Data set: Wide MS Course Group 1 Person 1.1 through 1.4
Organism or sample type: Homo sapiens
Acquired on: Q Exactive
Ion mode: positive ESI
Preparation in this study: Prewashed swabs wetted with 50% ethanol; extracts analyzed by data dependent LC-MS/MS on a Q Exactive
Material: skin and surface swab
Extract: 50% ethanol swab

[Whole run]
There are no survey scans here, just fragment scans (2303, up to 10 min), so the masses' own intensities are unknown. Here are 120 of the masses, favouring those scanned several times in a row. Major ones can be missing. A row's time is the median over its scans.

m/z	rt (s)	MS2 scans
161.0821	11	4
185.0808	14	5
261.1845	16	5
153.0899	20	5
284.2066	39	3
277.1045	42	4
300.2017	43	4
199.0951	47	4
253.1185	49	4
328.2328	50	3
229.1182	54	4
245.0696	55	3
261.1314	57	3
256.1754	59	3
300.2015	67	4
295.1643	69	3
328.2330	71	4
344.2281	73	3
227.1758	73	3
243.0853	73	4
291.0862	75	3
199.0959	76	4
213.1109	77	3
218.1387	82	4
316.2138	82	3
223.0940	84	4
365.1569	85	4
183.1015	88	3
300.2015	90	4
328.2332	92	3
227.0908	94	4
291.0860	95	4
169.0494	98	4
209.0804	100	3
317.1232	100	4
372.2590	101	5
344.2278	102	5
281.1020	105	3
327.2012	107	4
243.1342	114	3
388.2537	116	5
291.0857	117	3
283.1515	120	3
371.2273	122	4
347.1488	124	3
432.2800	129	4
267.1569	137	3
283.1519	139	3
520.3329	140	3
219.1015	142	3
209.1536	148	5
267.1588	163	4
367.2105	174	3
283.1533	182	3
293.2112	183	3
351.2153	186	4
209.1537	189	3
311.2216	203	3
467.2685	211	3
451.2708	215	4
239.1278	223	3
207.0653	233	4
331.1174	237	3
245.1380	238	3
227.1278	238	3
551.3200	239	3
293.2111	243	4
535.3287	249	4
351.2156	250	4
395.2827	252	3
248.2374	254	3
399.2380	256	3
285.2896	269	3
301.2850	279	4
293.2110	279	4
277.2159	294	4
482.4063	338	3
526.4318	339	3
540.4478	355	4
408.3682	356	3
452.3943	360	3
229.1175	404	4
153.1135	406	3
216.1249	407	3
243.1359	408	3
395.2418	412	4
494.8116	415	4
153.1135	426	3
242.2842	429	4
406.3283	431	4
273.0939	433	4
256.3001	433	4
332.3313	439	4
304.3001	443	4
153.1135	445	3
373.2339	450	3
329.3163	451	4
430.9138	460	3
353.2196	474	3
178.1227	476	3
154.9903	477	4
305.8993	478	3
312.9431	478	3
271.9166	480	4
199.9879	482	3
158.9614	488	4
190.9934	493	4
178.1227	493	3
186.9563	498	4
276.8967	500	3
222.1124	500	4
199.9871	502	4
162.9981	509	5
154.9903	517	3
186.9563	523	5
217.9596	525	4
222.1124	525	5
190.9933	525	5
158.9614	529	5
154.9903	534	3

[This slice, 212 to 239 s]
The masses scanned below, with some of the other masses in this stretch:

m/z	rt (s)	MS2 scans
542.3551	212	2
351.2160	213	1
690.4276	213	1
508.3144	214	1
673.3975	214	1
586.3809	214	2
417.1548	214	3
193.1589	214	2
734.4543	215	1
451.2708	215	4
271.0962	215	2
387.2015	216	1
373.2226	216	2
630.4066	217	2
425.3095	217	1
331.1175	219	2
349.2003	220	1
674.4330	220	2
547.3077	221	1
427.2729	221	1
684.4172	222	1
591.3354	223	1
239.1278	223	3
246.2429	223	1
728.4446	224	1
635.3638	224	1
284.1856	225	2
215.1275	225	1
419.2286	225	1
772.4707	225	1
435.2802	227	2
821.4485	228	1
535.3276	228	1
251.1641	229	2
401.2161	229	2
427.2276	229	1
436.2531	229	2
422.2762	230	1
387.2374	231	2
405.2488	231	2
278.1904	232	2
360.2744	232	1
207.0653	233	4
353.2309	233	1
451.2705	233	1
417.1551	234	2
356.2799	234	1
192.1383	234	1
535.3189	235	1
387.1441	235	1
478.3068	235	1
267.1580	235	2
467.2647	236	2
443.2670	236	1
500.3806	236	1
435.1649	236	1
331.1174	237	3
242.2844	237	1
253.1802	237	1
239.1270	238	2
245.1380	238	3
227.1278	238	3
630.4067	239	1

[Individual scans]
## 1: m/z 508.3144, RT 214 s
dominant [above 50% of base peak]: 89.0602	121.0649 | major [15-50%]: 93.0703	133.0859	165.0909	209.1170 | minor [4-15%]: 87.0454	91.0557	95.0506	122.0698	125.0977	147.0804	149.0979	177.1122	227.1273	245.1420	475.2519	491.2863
Likely OCCOCCOCCOCCOCCOCCOCCOCCOCCOc1ccccc1 (C24H42O10, [M+NH4]+). Confidence 0.74.
Structure candidates for C24H42O10 [M+NH4]+, most likely first:
- OCCOCCOCCOCCOCCOCCOCCOCCOCCOc1ccccc1, p=0.74
- none of these, p=0.26
Peak formulas, by exact mass:
- 89.0602 C4H9O2+ from *CCOCCO
- 93.0703 C7H9+
- 121.0649 C8H9O+ from *CCOc1ccccc1
- 147.0804 C10H11O+
- 165.0909 C10H13O2+ from *CCOCCOc1ccccc1
- 177.1122 C8H17O4+ from *CCOCCOCCOCCO
- 209.1170 C12H17O3+ from *CCOCCOCCOc1ccccc1
- 227.1273 C12H19O4+ from *OCCOCCOCCOc1ccccc1
- 245.1420 C15H19NO2+•
- 491.2863 C24H43O10+

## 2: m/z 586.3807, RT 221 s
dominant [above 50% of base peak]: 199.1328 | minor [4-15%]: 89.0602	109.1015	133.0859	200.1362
Ion C27H56NO12+, likely [M+NH4]+ of C27H52O12; structure open. Confidence 0.80.
Peak formulas, by exact mass:
- 89.0602 C4H9O2+
- 109.1015 C8H13+
- 199.1328 C11H19O3+

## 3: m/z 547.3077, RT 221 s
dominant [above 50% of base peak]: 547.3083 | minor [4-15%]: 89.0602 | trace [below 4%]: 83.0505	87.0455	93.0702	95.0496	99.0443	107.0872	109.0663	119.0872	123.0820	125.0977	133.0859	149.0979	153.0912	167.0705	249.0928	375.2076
Best ion formula, uncertain: C25H48NaO11+. Another ion of the same compound would help confirm this.

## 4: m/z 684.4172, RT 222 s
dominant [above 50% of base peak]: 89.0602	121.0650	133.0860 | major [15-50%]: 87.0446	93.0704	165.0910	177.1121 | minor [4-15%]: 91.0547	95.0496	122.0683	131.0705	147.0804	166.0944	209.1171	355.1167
Tentatively OCCOCCOCCOCCOCCOCCOCCOCCOCCOCCOCCOCCOCCOc1ccccc1 (C32H58O14, [M+NH4]+). Confidence 0.60.
Structure candidates for C32H58O14 [M+NH4]+, most likely first:
- OCCOCCOCCOCCOCCOCCOCCOCCOCCOCCOCCOCCOCCOc1ccccc1, p=0.60
- none of these, p=0.40
Peak formulas, by exact mass:
- 87.0446 C4H7O2+
- 89.0602 C4H9O2+
- 91.0547 C7H7+
- 93.0704 C7H9+
- 95.0496 C6H7O+
- 121.0650 C8H9O+
- 131.0705 C6H11O3+
- 147.0804 C10H11O+
- 165.0910 C10H13O2+
- 177.1121 C8H17O4+
- 209.1171 C12H17O3+
- 355.1167 C20H19O6+

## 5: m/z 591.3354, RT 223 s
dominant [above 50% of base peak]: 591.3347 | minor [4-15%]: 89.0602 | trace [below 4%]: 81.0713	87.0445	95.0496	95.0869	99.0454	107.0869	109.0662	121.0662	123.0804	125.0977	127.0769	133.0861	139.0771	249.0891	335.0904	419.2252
Best ion formula, uncertain: C27H52NaO12+. Another ion of the same compound would help confirm this.

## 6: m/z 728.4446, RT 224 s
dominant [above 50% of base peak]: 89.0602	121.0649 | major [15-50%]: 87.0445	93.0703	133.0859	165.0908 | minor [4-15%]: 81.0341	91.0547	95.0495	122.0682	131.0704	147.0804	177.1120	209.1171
Tentatively OCCOCCOCCOCCOCCOCCOCCOCCOCCOCCOCCOCCOCCOCCOc1ccccc1 (C34H62O15, [M+NH4]+). Confidence 0.64. Likely class: Phenol ethers.
Structure candidates for C34H62O15 [M+NH4]+, most likely first:
- OCCOCCOCCOCCOCCOCCOCCOCCOCCOCCOCCOCCOCCOCCOc1ccccc1, p=0.64
- none of these, p=0.36
Peak formulas, by exact mass:
- 81.0341 C5H5O+
- 87.0445 C4H7O2+
- 89.0602 C4H9O2+
- 91.0547 C7H7+
- 93.0703 C7H9+
- 95.0495 C6H7O+
- 121.0649 C8H9O+
- 131.0704 C6H11O3+
- 147.0804 C10H11O+
- 165.0908 C10H13O2+
- 177.1120 C8H17O4+
- 209.1171 C12H17O3+

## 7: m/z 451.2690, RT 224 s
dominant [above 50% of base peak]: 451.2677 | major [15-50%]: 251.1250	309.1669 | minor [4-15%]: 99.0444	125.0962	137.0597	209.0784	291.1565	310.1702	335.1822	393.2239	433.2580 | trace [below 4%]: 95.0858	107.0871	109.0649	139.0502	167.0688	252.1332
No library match. No confident formula. Mass differences fit H2O to 433.2580. Low-mass fragments fit 139.0502 C6H7N2O2+, 125.0962 C8H13O+, 109.0649 C7H9O+, 99.0444 C5H7O2+, 95.0858 C7H11+.

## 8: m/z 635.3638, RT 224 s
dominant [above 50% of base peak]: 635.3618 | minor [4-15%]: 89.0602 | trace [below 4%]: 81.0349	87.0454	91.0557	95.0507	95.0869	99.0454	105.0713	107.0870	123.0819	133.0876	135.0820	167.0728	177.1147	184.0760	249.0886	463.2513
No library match. No confident formula. Low-mass fragments fit 89.0602 C4H9O2+. Often a marker: 89.0602 (polyethylene glycol unit); isomers are possible.

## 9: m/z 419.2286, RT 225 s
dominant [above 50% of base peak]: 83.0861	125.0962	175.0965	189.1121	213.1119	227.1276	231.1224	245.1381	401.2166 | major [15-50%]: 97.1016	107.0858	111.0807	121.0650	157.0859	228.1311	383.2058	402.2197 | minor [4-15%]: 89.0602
Best ion formula, uncertain: C20H35O9+.
Peak formulas, by exact mass:
- 83.0861 C6H11+
- 89.0602 C4H9O2+
- 97.1016 C7H13+
- 107.0858 C8H11+
- 111.0807 C7H11O+
- 121.0650 C8H9O+
- 125.0962 C8H13O+
- 157.0859 C8H13O3+
- 175.0965 C8H15O4+
- 189.1121 C9H17O4+
- 213.1119 C11H17O4+
- 227.1276 C12H19O4+
- 231.1224 C11H19O5+
- 245.1381 C12H21O5+
- 383.2058 C20H31O7+
- 401.2166 C20H33O8+

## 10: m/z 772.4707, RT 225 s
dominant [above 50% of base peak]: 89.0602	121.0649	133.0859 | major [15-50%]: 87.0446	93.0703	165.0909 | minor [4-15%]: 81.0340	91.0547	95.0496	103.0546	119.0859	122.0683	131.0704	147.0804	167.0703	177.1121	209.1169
Likely OCCOCCOCCOCCOCCOCCOCCOCCOCCOCCOCCOCCOCCOCCOCCOc1ccccc1 (C36H66O16, [M+NH4]+). Confidence 0.72.
Structure candidates for C36H66O16 [M+NH4]+, most likely first:
- OCCOCCOCCOCCOCCOCCOCCOCCOCCOCCOCCOCCOCCOCCOCCOc1ccccc1, p=0.72
- none of these, p=0.28
Peak formulas, by exact mass:
- 81.0340 C5H5O+
- 87.0446 C4H7O2+
- 89.0602 C4H9O2+ from *CCOCCO
- 91.0547 C7H7+
- 93.0703 C7H9+
- 95.0496 C6H7O+ from *Oc1ccccc1
- 103.0546 C8H7+
- 119.0859 C9H11+
- 121.0649 C8H9O+ from *CCOc1ccccc1
- 131.0704 C6H11O3+
- 147.0804 C10H11O+
- 165.0909 C10H13O2+ from *CCOCCOc1ccccc1
- 167.0703 C9H11O3+
- 177.1121 C8H17O4+ from *CCOCCOCCOCCO
- 209.1169 C12H17O3+ from *CCOCCOCCOc1ccccc1

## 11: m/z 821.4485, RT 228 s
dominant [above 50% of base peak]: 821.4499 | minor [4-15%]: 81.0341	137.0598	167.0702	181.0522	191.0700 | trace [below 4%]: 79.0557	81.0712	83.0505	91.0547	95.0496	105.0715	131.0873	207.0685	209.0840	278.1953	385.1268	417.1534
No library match. No confident formula. Low-mass fragments fit 95.0496 C6H7O+, 91.0547 C7H7+, 81.0341 C5H5O+. Often a marker: 91.0547 (benzyl or tropylium); isomers are possible.

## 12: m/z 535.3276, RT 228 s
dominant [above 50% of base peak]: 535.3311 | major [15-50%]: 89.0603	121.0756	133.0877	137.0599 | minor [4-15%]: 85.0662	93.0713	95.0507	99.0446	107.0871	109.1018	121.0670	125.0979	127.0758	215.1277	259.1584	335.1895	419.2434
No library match. No confident formula. Low-mass fragments fit 127.0758 C7H11O2+, 121.0756 C7H9N2+, 109.1018 C8H13+, 99.0446 C5H7O2+, 89.0603 C4H9O2+. Often a marker: 89.0603 (polyethylene glycol unit); isomers are possible.

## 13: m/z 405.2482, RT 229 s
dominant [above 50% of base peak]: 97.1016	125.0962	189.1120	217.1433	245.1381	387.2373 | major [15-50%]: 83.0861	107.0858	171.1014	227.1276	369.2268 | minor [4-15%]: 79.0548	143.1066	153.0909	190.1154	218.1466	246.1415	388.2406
Best ion formula, uncertain: C20H37O8+.
Peak formulas, by exact mass:
- 79.0548 C6H7+
- 83.0861 C6H11+
- 97.1016 C7H13+
- 107.0858 C8H11+
- 125.0962 C8H13O+
- 143.1066 C8H15O2+
- 153.0909 C9H13O2+
- 171.1014 C9H15O3+
- 189.1120 C9H17O4+
- 217.1433 C11H21O4+
- 227.1276 C12H19O4+
- 245.1381 C12H21O5+
- 369.2268 C20H33O6+
- 387.2373 C20H35O7+

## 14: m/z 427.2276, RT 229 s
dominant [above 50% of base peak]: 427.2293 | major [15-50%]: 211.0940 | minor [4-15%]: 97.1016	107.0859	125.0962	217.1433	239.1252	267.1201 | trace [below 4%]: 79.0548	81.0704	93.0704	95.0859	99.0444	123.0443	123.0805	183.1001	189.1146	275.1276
Best ion formula, uncertain: C20H36NaO8+.
Peak formulas, by exact mass:
- 79.0548 C6H7+
- 81.0704 C6H9+
- 93.0704 C7H9+
- 95.0859 C7H11+
- 97.1016 C7H13+
- 99.0444 C5H7O2+
- 107.0859 C8H11+
- 123.0443 C7H7O2+
- 123.0805 C8H11O+
- 125.0962 C8H13O+
- 183.1001 C8H16NaO3+
- 211.0940 C9H16NaO4+
- 217.1433 C11H21O4+
- 239.1252 C11H20NaO4+
- 267.1201 C12H20NaO5+
- 427.2293 precursor

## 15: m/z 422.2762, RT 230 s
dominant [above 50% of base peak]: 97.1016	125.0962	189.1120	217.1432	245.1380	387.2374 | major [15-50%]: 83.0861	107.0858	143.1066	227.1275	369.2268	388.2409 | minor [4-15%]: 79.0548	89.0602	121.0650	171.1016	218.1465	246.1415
Best ion formula, uncertain: C20H40NO8+.
Peak formulas, by exact mass:
- 79.0548 C6H7+
- 83.0861 C6H11+
- 89.0602 C4H9O2+
- 97.1016 C7H13+
- 107.0858 C8H11+
- 121.0650 C8H9O+
- 125.0962 C8H13O+
- 143.1066 C8H15O2+
- 171.1016 C9H15O3+
- 189.1120 C9H17O4+
- 217.1432 C11H21O4+
- 227.1275 C12H19O4+
- 245.1380 C12H21O5+
- 369.2268 C20H33O6+
- 387.2374 C20H35O7+

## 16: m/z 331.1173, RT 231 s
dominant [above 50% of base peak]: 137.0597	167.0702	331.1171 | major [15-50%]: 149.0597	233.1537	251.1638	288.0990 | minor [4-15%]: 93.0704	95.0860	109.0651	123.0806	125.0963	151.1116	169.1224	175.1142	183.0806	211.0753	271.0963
Composition C18H19O6+; not identified further. This scan alone may not settle the call. Confidence 0.91.
Peak formulas, by exact mass:
- 93.0704 C7H9+
- 95.0860 C7H11+
- 109.0651 C7H9O+
- 123.0806 C8H11O+
- 125.0963 C8H13O+
- 137.0597 C8H9O2+
- 149.0597 C9H9O2+
- 151.1116 C10H15O+
- 167.0702 C9H11O3+
- 183.0806 C13H11O+
- 211.0753 C14H11O2+
- 271.0963 C16H15O4+
- 288.0990 C16H16O5+•
- 331.1171 precursor

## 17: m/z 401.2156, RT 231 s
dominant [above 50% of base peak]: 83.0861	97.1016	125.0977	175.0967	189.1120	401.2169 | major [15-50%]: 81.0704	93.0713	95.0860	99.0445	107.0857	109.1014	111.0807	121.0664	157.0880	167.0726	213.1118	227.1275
Best ion formula, uncertain: C20H33O8+. This scan alone may not settle the call. Confidence 0.77.
Peak formulas, by exact mass:
- 81.0704 C6H9+
- 83.0861 C6H11+
- 95.0860 C7H11+
- 97.1016 C7H13+
- 99.0445 C5H7O2+
- 107.0857 C8H11+
- 109.1014 C8H13+
- 111.0807 C7H11O+
- 175.0967 C8H15O4+
- 189.1120 C9H17O4+
- 213.1118 C11H17O4+
- 227.1275 C12H19O4+
- 401.2169 precursor

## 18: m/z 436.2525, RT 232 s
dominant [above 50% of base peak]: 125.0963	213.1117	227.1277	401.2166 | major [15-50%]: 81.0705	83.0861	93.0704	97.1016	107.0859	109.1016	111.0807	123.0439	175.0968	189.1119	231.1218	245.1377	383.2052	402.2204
Best ion formula, uncertain: C20H38NO9+.
Peak formulas, by exact mass:
- 81.0705 C6H9+
- 83.0861 C6H11+
- 93.0704 C7H9+
- 97.1016 C7H13+
- 107.0859 C8H11+
- 109.1016 C8H13+
- 111.0807 C7H11O+
- 123.0439 C7H7O2+
- 125.0963 C8H13O+
- 175.0968 C8H15O4+
- 189.1119 C9H17O4+
- 213.1117 C11H17O4+
- 227.1277 C12H19O4+
- 231.1218 C11H19O5+
- 245.1377 C12H21O5+
- 383.2052 C20H31O7+
- 401.2166 C20H33O8+

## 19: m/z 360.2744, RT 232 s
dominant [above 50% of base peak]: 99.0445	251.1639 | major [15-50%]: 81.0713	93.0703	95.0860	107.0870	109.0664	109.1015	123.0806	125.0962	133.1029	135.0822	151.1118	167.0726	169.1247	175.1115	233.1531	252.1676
Best ion formula, uncertain: C19H38NO5+. The call may need more than this one scan.

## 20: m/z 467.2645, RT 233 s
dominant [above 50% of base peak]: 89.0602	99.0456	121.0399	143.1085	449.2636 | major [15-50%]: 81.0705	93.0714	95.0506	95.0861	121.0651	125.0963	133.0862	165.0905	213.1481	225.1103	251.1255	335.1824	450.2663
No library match. No confident formula. Low-mass fragments fit 125.0963 C8H13O+, 121.0651 C8H9O+, 95.0861 C7H11+, 89.0602 C4H9O2+, 81.0705 C6H9+. Often a marker: 89.0602 (polyethylene glycol unit); isomers are possible.

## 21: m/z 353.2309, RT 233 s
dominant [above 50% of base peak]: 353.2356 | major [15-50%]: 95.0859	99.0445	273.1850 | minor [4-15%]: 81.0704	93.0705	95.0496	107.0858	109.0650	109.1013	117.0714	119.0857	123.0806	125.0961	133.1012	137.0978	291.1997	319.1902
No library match. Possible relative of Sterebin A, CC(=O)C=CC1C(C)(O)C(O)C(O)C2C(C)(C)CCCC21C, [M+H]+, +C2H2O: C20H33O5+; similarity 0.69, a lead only. Ranked ion formulas (unconfirmed): C20H33O5+, score 0.20. Low-mass fragments fit 125.0961 C8H13O+, 123.0806 C8H11O+, 119.0857 C9H11+, 109.1013 C8H13+, 109.0650 C7H9O+, 107.0858 C8H11+, 99.0445 C5H7O2+, 95.0859 C7H11+, 95.0496 C6H7O+, 93.0705 C7H9+, 81.0704 C6H9+.

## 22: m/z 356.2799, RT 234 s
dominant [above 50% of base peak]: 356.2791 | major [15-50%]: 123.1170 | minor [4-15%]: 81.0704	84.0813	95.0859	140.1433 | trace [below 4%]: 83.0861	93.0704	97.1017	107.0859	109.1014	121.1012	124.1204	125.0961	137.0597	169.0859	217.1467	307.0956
Ion C20H38NO4+, likely [M+H]+ of C20H37NO4; structure open. Confidence 0.92. Likely class: Fatty Acyls. This scan alone may not settle the call.
Structure candidates for C20H37NO4 [M+H]+, most likely first:
- COC(=O)CCCCCCCCC(=O)OC1CC(C)(C)NC(C)(C)C1 (in silico), p=0.18
- none of these, p=0.82
Peak formulas, by exact mass:
- 81.0704 C6H9+
- 83.0861 C6H11+
- 84.0813 C5H10N+
- 93.0704 C7H9+
- 95.0859 C7H11+
- 97.1017 C7H13+
- 107.0859 C8H11+
- 109.1014 C8H13+
- 121.1012 C9H13+
- 123.1170 C9H15+
- 125.0961 C8H13O+
- 137.0597 C8H9O2+
- 140.1433 C9H18N+
- 169.0859 C9H13O3+
- 356.2791 precursor

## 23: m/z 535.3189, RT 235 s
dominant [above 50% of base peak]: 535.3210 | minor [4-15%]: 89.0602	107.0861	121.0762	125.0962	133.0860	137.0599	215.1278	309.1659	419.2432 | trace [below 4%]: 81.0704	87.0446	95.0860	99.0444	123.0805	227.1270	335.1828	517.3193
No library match. No confident formula. Low-mass fragments fit 125.0962 C8H13O+, 123.0805 C8H11O+, 121.0762 C7H9N2+, 107.0861 C8H11+, 99.0444 C5H7O2+, 95.0860 C7H11+, 89.0602 C4H9O2+, 87.0446 C4H7O2+, 81.0704 C6H9+. Often a marker: 89.0602 (polyethylene glycol unit); isomers are possible.

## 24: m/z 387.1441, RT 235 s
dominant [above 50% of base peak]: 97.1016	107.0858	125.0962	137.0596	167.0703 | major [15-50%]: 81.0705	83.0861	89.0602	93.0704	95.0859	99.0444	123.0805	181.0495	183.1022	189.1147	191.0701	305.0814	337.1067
Best ion formula, uncertain: C21H23O7+. This scan alone may not settle the call. Confidence 0.63.
Peak formulas, by exact mass:
- 81.0705 C6H9+
- 83.0861 C6H11+
- 89.0602 C4H9O2+
- 93.0704 C7H9+
- 95.0859 C7H11+
- 97.1016 C7H13+
- 99.0444 C5H7O2+
- 107.0858 C8H11+
- 123.0805 C8H11O+
- 125.0962 C8H13O+
- 137.0596 C8H9O2+
- 167.0703 C9H11O3+
- 181.0495 C9H9O4+
- 183.1022 C10H15O3+
- 191.0701 C11H11O3+
- 305.0814 C19H13O4+
- 337.1067 C20H17O5+

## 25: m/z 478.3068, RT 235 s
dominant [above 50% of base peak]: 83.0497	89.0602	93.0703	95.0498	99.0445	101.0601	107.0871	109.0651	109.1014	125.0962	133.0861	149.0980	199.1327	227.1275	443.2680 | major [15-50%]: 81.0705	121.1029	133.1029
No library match. No confident formula. Low-mass fragments fit 125.0962 C8H13O+, 109.1014 C8H13+, 109.0651 C7H9O+, 101.0601 C5H9O2+, 99.0445 C5H7O2+, 95.0498 C6H7O+, 93.0703 C7H9+, 89.0602 C4H9O2+, 83.0497 C5H7O+, 81.0705 C6H9+. Often a marker: 89.0602 (polyethylene glycol unit); isomers are possible.

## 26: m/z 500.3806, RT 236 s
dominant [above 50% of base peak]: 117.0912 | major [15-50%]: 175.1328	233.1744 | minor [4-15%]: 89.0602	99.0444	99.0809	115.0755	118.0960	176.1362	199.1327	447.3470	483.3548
Likely PPG (8), CC(O)COC(C)COC(C)COC(C)COC(C)COC(C)COC(C)COC(C)CO (C24H50O9, [M+NH4]+). Confidence 0.74. Likely class: Organooxygen compounds.
Structure candidates for C24H50O9 [M+NH4]+, most likely first:
- PPG (8), CC(O)COC(C)COC(C)COC(C)COC(C)COC(C)COC(C)COC(C)CO, p=0.74
- OCCCOCCCOCCCOCCCOCCCOCCCOCCCOCCCO, p=0.05
- CC(O)COC(C)COC(C)COC(C)COCC(C)OCC(C)OCC(C)OCC(C)O, p=0.04
- none of these, p=0.17
Peak formulas, by exact mass:
- 89.0602 C4H9O2+ from *COC(C)CO
- 99.0444 C5H7O2+
- 99.0809 C6H11O+
- 115.0755 C6H11O2+
- 117.0912 C6H13O2+
- 175.1328 C9H19O3+
- 199.1327 C11H19O3+
- 233.1744 C12H25O4+
- 483.3548 C24H51O9+

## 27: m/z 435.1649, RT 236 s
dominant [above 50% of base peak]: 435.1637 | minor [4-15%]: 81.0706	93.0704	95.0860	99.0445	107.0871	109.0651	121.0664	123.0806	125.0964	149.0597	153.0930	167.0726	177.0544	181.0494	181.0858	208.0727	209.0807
Best ion formula, uncertain: C22H27O9+. Another ion of the same compound would help confirm this. Confidence 0.79.
Peak formulas, by exact mass:
- 81.0706 C6H9+
- 93.0704 C7H9+
- 95.0860 C7H11+
- 99.0445 C5H7O2+
- 109.0651 C7H9O+
- 123.0806 C8H11O+
- 125.0964 C8H13O+
- 149.0597 C9H9O2+
- 177.0544 C10H9O3+
- 181.0494 C9H9O4+
- 181.0858 C10H13O3+
- 208.0727 C11H12O4+•
- 209.0807 C11H13O4+
- 435.1637 precursor

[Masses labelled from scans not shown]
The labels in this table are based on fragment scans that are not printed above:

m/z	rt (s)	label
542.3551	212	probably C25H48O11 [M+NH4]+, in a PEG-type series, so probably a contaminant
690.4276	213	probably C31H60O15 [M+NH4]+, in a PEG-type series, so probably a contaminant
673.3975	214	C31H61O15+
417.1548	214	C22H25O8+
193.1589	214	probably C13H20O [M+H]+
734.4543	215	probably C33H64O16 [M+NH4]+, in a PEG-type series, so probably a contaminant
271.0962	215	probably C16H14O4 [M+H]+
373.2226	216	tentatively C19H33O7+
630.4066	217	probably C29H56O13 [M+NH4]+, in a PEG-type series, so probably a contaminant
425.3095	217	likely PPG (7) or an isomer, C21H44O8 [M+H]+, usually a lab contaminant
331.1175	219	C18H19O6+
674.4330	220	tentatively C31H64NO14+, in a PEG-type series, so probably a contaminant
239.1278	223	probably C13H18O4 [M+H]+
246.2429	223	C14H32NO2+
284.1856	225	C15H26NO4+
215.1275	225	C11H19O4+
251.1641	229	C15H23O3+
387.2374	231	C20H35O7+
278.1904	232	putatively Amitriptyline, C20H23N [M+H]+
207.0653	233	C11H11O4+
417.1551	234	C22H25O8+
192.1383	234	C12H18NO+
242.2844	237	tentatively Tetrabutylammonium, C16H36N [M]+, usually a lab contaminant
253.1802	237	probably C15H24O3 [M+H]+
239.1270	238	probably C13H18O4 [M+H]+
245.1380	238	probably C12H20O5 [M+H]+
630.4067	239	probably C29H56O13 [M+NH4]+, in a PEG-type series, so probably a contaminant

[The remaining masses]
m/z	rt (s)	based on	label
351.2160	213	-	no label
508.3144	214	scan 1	likely OCCOCCOCCOCCOCCOCCOCCOCCOCCOc1ccccc1, C24H42O10 [M+NH4]+, usually a lab contaminant
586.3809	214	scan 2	probably C27H52O12 [M+NH4]+, in a PEG-type series, so probably a contaminant
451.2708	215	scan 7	no label
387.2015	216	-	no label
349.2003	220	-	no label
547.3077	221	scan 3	tentatively C25H48NaO11+
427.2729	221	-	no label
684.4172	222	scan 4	tentatively OCCOCCOCCOCCOCCOCCOCCOCCOCCOCCOCCOCCOCCOc1ccccc1, C32H58O14 [M+NH4]+, usually a lab contaminant
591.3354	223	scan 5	tentatively C27H52NaO12+
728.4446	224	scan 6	tentatively OCCOCCOCCOCCOCCOCCOCCOCCOCCOCCOCCOCCOCCOCCOc1ccccc1, C34H62O15 [M+NH4]+, usually a lab contaminant
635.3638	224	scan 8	no label
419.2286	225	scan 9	tentatively C20H35O9+
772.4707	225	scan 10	likely OCCOCCOCCOCCOCCOCCOCCOCCOCCOCCOCCOCCOCCOCCOCCOc1ccccc1, C36H66O16 [M+NH4]+, usually a lab contaminant
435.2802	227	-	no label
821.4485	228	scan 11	no label
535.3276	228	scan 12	no label
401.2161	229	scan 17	tentatively C20H33O8+
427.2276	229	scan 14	tentatively C20H36NaO8+
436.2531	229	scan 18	tentatively C20H38NO9+
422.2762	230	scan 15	tentatively C20H40NO8+
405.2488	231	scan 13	tentatively C20H37O8+
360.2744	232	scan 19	tentatively C19H38NO5+
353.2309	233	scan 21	no label
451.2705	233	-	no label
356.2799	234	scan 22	probably C20H37NO4 [M+H]+
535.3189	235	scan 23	no label
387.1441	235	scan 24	tentatively C21H23O7+
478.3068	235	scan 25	no label
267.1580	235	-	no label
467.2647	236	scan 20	no label
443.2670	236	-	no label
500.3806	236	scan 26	likely PPG (8), C24H50O9 [M+NH4]+, usually a lab contaminant
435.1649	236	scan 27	tentatively C22H27O9+
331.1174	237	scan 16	probably C18H19O6+
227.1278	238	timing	probably [M+H-H2O]+ of the molecule that gives 245.1380 (C12H20O5)

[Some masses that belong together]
- At 238 s, 2 masses probably come from one molecule, C12H20O5: 245.1380 [M+H]+ and 227.1278 [M+H-H2O]+.